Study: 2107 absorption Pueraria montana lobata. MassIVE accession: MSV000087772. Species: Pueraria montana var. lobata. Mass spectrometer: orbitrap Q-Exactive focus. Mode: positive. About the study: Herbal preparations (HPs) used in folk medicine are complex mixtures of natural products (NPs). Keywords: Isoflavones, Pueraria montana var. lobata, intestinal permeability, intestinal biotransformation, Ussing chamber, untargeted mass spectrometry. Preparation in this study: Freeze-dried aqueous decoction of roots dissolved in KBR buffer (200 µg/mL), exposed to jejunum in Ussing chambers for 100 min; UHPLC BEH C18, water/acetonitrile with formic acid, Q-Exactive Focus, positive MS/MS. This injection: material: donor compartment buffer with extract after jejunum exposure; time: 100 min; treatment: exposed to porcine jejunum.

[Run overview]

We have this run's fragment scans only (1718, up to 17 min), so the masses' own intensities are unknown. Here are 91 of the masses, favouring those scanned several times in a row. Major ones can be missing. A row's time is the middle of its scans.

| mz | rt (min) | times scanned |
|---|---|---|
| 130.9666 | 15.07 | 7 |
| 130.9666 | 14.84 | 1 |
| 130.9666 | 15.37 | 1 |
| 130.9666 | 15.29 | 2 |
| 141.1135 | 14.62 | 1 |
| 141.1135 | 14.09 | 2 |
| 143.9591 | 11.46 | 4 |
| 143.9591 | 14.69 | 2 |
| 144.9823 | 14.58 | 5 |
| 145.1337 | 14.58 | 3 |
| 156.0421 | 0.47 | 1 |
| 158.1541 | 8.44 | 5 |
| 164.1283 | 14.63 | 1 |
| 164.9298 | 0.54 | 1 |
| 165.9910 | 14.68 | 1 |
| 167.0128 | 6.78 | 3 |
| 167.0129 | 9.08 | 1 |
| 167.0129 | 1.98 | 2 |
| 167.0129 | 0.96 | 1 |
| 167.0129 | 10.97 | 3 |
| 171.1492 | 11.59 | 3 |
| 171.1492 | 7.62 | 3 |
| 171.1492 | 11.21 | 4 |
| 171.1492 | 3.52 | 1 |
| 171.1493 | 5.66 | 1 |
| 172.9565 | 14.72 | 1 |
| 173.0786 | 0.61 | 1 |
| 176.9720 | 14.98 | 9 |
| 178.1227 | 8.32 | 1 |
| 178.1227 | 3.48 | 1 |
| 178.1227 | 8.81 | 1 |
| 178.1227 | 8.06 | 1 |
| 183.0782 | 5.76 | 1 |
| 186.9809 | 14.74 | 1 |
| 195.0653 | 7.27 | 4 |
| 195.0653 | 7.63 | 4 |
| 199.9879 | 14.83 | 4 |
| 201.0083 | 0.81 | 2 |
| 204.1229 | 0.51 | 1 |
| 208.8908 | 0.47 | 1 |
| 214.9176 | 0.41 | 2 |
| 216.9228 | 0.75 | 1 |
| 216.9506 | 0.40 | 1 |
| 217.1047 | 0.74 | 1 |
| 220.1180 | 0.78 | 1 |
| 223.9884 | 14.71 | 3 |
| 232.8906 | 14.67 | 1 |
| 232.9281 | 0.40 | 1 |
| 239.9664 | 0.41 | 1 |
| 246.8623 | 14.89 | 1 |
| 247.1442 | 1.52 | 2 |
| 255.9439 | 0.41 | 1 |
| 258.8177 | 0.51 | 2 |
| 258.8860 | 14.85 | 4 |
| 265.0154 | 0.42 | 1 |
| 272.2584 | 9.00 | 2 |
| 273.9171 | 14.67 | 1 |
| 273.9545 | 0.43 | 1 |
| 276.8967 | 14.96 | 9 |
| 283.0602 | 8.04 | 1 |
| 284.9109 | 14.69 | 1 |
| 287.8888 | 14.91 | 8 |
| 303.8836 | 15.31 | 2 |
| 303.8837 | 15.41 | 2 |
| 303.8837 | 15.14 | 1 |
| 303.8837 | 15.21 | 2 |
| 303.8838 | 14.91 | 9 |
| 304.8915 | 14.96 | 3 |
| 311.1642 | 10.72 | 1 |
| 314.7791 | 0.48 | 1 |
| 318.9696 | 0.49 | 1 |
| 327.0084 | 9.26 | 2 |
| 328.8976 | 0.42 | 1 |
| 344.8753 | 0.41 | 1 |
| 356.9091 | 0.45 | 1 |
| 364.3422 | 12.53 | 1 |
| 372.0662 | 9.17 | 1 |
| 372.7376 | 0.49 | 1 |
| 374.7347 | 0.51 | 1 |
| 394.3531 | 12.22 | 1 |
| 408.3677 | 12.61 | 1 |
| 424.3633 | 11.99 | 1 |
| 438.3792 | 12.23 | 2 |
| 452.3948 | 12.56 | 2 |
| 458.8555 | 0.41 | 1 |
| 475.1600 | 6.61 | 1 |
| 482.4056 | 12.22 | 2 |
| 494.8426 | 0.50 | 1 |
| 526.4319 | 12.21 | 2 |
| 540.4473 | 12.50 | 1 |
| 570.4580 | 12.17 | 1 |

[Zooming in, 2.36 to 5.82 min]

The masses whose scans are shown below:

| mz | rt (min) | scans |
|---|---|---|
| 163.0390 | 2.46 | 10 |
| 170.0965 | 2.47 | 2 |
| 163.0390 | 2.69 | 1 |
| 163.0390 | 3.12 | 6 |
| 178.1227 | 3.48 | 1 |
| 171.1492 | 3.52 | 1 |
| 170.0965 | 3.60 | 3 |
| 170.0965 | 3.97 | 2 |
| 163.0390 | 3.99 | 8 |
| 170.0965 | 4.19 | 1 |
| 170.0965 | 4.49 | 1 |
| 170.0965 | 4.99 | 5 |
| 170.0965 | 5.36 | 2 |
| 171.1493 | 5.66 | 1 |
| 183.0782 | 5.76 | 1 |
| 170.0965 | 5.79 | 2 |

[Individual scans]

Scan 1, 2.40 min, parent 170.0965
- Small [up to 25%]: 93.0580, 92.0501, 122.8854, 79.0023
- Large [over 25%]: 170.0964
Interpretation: Ion formula C12H12N+; adduct and structure open. Estimated probability 1.00.
Peak assignments:
  170.0964: C12H12N+ precursor
  93.0580: C6H7N+•
  92.0501: C6H6N+ loss of C6H6

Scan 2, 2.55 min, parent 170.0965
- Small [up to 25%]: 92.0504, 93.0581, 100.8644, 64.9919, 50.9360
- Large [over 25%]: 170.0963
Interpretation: Ion formula C12H12N+; adduct and structure open. Estimated probability 1.00. Class: Benzene and substituted derivatives.
Peak assignments:
  170.0963: C12H12N+ precursor
  93.0581: C6H7N+•
  92.0504: C6H6N+ loss of C6H6

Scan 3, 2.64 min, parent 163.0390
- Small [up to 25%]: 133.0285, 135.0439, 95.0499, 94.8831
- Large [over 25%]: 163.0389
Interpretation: C9H7O3+; most likely C9H6O3 as [M+H]+. No structure assigned. Estimated probability 0.93.
Chance of each structure:
  4-Methylphthalic anhydride, Cc1ccc2c(c1)C(=O)OC2=O as [M+H]+ 0.47
  3-hydroxy-4-methoxy-3H-2-benzofuran-1-one, COc1cccc2c1C(O)OC2=O as [M+H-H2O]+ 0.07
  none of these 0.46
Peak assignments:
  163.0389: C9H7O3+ precursor
  135.0439: C8H7O2+ loss of CO
  133.0285: C8H5O2+ loss of CH2O

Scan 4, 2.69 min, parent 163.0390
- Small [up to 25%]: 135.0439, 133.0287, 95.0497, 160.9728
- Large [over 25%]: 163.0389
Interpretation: C9H7O3+; most likely C9H6O3 as [M+H]+. No structure assigned. Estimated probability 0.92.
Chance of each structure:
  4-Methylphthalic anhydride, Cc1ccc2c(c1)C(=O)OC2=O as [M+H]+ 0.42
  3-hydroxy-4-methoxy-3H-2-benzofuran-1-one, COc1cccc2c1C(O)OC2=O as [M+H-H2O]+ 0.06
  none of these 0.52
Peak assignments:
  163.0389: C9H7O3+ precursor
  135.0439: C8H7O2+ loss of CO
  133.0287: C8H5O2+ loss of CH2O

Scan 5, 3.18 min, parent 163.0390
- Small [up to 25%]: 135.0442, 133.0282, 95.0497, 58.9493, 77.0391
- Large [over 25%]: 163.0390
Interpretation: Ion formula C9H7O3+; adduct and structure open. Estimated probability 1.00.
Peak assignments:
  163.0390: C9H7O3+ precursor
  135.0442: C8H7O2+ loss of CO
  133.0282: C8H5O2+ loss of CH2O
  77.0391: C6H5+ loss of C3H2O3

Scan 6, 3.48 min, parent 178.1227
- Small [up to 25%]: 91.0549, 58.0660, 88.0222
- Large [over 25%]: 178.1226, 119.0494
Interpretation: Ion formula C11H16NO+; adduct and structure open. Estimated probability 1.00. Class: Benzene and substituted derivatives.
Chance of each structure for C11H16NO [M]+:
  (3-formylphenyl)methyl-trimethylazanium, C[N+](C)(C)Cc1cccc(C=O)c1 0.18
  (2-formylphenyl)methyl-trimethylazanium, C[N+](C)(C)Cc1ccccc1C=O 0.18
  trimethyl(phenacyl)azanium, C[N+](C)(C)CC(=O)c1ccccc1 0.16
  (4-formylphenyl)methyl-trimethylazanium, C[N+](C)(C)Cc1ccc(C=O)cc1 0.04
  none of these 0.44
Peak assignments:
  178.1226: C11H16NO+ precursor
  119.0494: C8H7O+ loss of C3H9N
  91.0549: C7H7+ loss of C4H9NO
  58.0660: C3H8N+

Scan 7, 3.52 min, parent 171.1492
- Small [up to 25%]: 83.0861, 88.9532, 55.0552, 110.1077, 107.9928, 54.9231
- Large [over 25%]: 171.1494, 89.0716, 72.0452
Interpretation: C9H19N2O+; most likely C9H18N2O as [M+H]+. No structure assigned. Estimated probability 0.88.
Chance of each structure for C9H18N2O [M+H]+:
  3-Cyclohexyl-1,1-dimethylurea, CN(C)C(=O)NC1CCCCC1 0.27
  none of these 0.73
Peak assignments:
  171.1494: C9H19N2O+ precursor
  89.0716: C3H9N2O+ loss of C6H10
  83.0861: C6H11+ loss of C3H8N2O
  72.0452: C3H6NO+ loss of C6H13N
  55.0552: C4H7+

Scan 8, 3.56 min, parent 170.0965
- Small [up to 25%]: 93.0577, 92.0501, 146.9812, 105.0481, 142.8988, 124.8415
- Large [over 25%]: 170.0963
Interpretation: Ion formula C12H12N+; adduct and structure open. Estimated probability 1.00. Class: Benzene and substituted derivatives.
Peak assignments:
  170.0963: C12H12N+ precursor
  93.0577: C6H7N+•
  92.0501: C6H6N+ loss of C6H6

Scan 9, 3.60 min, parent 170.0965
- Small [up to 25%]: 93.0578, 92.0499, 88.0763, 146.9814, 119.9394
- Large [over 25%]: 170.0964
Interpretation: Ion formula C12H12N+; adduct and structure open. Estimated probability 1.00. Class: Benzene and substituted derivatives.
Peak assignments:
  170.0964: C12H12N+ precursor
  93.0578: C6H7N+•
  92.0499: C6H6N+ loss of C6H6

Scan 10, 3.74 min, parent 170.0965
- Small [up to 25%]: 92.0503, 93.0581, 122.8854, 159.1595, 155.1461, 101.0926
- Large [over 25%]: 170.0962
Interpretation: Ion formula C12H12N+; adduct and structure open. Estimated probability 1.00. Class: Benzene and substituted derivatives.
Peak assignments:
  170.0962: C12H12N+ precursor
  93.0581: C6H7N+•
  92.0503: C6H6N+ loss of C6H6

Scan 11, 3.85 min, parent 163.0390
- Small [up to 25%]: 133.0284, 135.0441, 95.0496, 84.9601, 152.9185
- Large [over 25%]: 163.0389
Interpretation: C9H7O3+; most likely C9H6O3 as [M+H]+. No structure assigned. Estimated probability 0.94.
Chance of each structure:
  4-Methylphthalic anhydride, Cc1ccc2c(c1)C(=O)OC2=O as [M+H]+ 0.47
  3-hydroxy-4-methoxy-3H-2-benzofuran-1-one, COc1cccc2c1C(O)OC2=O as [M+H-H2O]+ 0.07
  none of these 0.46
Peak assignments:
  163.0389: C9H7O3+ precursor
  135.0441: C8H7O2+ loss of CO
  133.0284: C8H5O2+ loss of CH2O

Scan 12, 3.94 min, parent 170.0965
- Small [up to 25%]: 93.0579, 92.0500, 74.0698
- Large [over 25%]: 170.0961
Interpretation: Ion formula C12H12N+; adduct and structure open. Estimated probability 1.00.
Peak assignments:
  170.0961: C12H12N+ precursor
  93.0579: C6H7N+•
  92.0500: C6H6N+ loss of C6H6

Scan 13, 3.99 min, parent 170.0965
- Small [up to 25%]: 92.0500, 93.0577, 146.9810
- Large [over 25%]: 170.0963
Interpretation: Ion formula C12H12N+; adduct and structure open. Estimated probability 1.00.
Peak assignments:
  170.0963: C12H12N+ precursor
  93.0577: C6H7N+•
  92.0500: C6H6N+ loss of C6H6

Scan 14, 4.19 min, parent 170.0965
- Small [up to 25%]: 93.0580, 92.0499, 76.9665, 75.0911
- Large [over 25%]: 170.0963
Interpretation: Ion formula C12H12N+; adduct and structure open. Estimated probability 1.00. Class: Benzene and substituted derivatives.
Peak assignments:
  170.0963: C12H12N+ precursor
  93.0580: C6H7N+•
  92.0499: C6H6N+ loss of C6H6

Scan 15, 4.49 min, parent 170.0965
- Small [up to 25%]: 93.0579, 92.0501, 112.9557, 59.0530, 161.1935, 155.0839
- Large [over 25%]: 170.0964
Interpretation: Ion formula C12H12N+; adduct and structure open. Estimated probability 1.00.
Peak assignments:
  170.0964: C12H12N+ precursor
  93.0579: C6H7N+•
  92.0501: C6H6N+ loss of C6H6

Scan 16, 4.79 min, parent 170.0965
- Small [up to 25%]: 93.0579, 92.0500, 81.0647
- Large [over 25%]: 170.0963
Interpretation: Ion formula C12H12N+; adduct and structure open. Estimated probability 1.00.
Peak assignments:
  170.0963: C12H12N+ precursor
  93.0579: C6H7N+•
  92.0500: C6H6N+ loss of C6H6

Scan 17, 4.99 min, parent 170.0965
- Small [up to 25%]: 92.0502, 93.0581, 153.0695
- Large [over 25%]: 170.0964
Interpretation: Ion formula C12H12N+; adduct and structure open. Estimated probability 1.00.
Peak assignments:
  170.0964: C12H12N+ precursor
  153.0695: C12H9+ loss of NH3
  93.0581: C6H7N+•
  92.0502: C6H6N+ loss of C6H6

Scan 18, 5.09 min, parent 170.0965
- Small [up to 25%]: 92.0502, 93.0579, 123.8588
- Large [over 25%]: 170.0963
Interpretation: Ion formula C12H12N+; adduct and structure open. Estimated probability 1.00.
Peak assignments:
  170.0963: C12H12N+ precursor
  93.0579: C6H7N+•
  92.0502: C6H6N+ loss of C6H6

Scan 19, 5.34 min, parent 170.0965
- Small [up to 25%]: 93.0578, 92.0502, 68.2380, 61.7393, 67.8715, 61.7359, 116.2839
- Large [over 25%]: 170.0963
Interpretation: Ion formula C12H12N+; adduct and structure open. Estimated probability 1.00.
Peak assignments:
  170.0963: C12H12N+ precursor
  93.0578: C6H7N+•
  92.0502: C6H6N+ loss of C6H6

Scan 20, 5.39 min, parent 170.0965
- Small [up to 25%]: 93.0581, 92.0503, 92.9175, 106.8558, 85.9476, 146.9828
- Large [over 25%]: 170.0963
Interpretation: Ion formula C12H12N+; adduct and structure open. Estimated probability 0.99. Class: Benzene and substituted derivatives.
Peak assignments:
  170.0963: C12H12N+ precursor
  93.0581: C6H7N+•
  92.0503: C6H6N+ loss of C6H6

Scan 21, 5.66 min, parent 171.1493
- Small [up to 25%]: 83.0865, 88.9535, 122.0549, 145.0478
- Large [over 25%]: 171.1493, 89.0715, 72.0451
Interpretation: Tentatively 3-Cyclohexyl-1,1-dimethylurea, CN(C)C(=O)NC1CCCCC1 or a related isomer (C9H18N2O, [M+H]+). Estimated probability 0.57.
Chance of each structure for C9H18N2O [M+H]+:
  3-Cyclohexyl-1,1-dimethylurea, CN(C)C(=O)NC1CCCCC1 0.33
  none of these 0.67
Peak assignments:
  171.1493: C9H19N2O+ precursor
  89.0715: C3H9N2O+ loss of C6H10
  83.0865: C6H11+ loss of C3H8N2O
  72.0451: C3H6NO+ loss of C6H13N

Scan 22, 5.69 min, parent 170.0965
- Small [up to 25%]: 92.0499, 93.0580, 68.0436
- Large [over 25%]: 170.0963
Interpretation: Ion formula C12H12N+; adduct and structure open. Estimated probability 1.00.
Peak assignments:
  170.0963: C12H12N+ precursor
  93.0580: C6H7N+•
  92.0499: C6H6N+ loss of C6H6

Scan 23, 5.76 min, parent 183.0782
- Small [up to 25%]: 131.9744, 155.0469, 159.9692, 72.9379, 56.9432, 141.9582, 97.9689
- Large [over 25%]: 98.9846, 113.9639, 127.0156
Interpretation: [M+H]+ of C6H15O4P: Triethyl phosphate, CCOP(=O)(OCC)OCC. Estimated probability 0.97.
Chance of each structure for C6H15O4P [M+H]+:
  Triethyl phosphate, CCOP(=O)(OCC)OCC 0.97
  none of these 0.03
Peak assignments:
  155.0469: C4H12O4P+ loss of C2H4
  127.0156: C2H8O4P+ loss of C4H8
  98.9846: H4O4P+ loss of C6H12

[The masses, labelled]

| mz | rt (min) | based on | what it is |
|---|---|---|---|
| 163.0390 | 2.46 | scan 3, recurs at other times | probably C9H6O3 [M+H]+ (perhaps background, or a peak's tail) |
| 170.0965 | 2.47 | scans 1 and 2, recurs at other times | C12H12N+ (perhaps background, or a peak's tail) |
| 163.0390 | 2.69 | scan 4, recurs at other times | probably C9H6O3 [M+H]+ (perhaps background, or a peak's tail) |
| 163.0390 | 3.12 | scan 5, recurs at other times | C9H7O3+ (perhaps background, or a peak's tail) |
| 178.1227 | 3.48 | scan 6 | C11H16NO+ |
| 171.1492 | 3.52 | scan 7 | probably C9H18N2O [M+H]+ |
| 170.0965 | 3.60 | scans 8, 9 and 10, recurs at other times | C12H12N+ (perhaps background, or a peak's tail) |
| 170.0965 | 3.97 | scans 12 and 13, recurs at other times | C12H12N+ (perhaps background, or a peak's tail) |
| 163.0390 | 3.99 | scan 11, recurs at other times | probably C9H6O3 [M+H]+ (perhaps background, or a peak's tail) |
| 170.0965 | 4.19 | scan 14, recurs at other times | C12H12N+ (perhaps background, or a peak's tail) |
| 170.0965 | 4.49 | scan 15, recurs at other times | C12H12N+ (perhaps background, or a peak's tail) |
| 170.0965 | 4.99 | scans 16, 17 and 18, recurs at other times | C12H12N+ (perhaps background, or a peak's tail) |
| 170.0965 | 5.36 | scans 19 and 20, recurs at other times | C12H12N+ (perhaps background, or a peak's tail) |
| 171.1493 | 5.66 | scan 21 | tentatively 3-Cyclohexyl-1,1-dimethylurea or an isomer, C9H18N2O [M+H]+ |
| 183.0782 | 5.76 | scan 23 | Triethyl phosphate, C6H15O4P [M+H]+, usually a lab contaminant |
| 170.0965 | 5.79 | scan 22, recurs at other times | C12H12N+ (perhaps background, or a peak's tail) |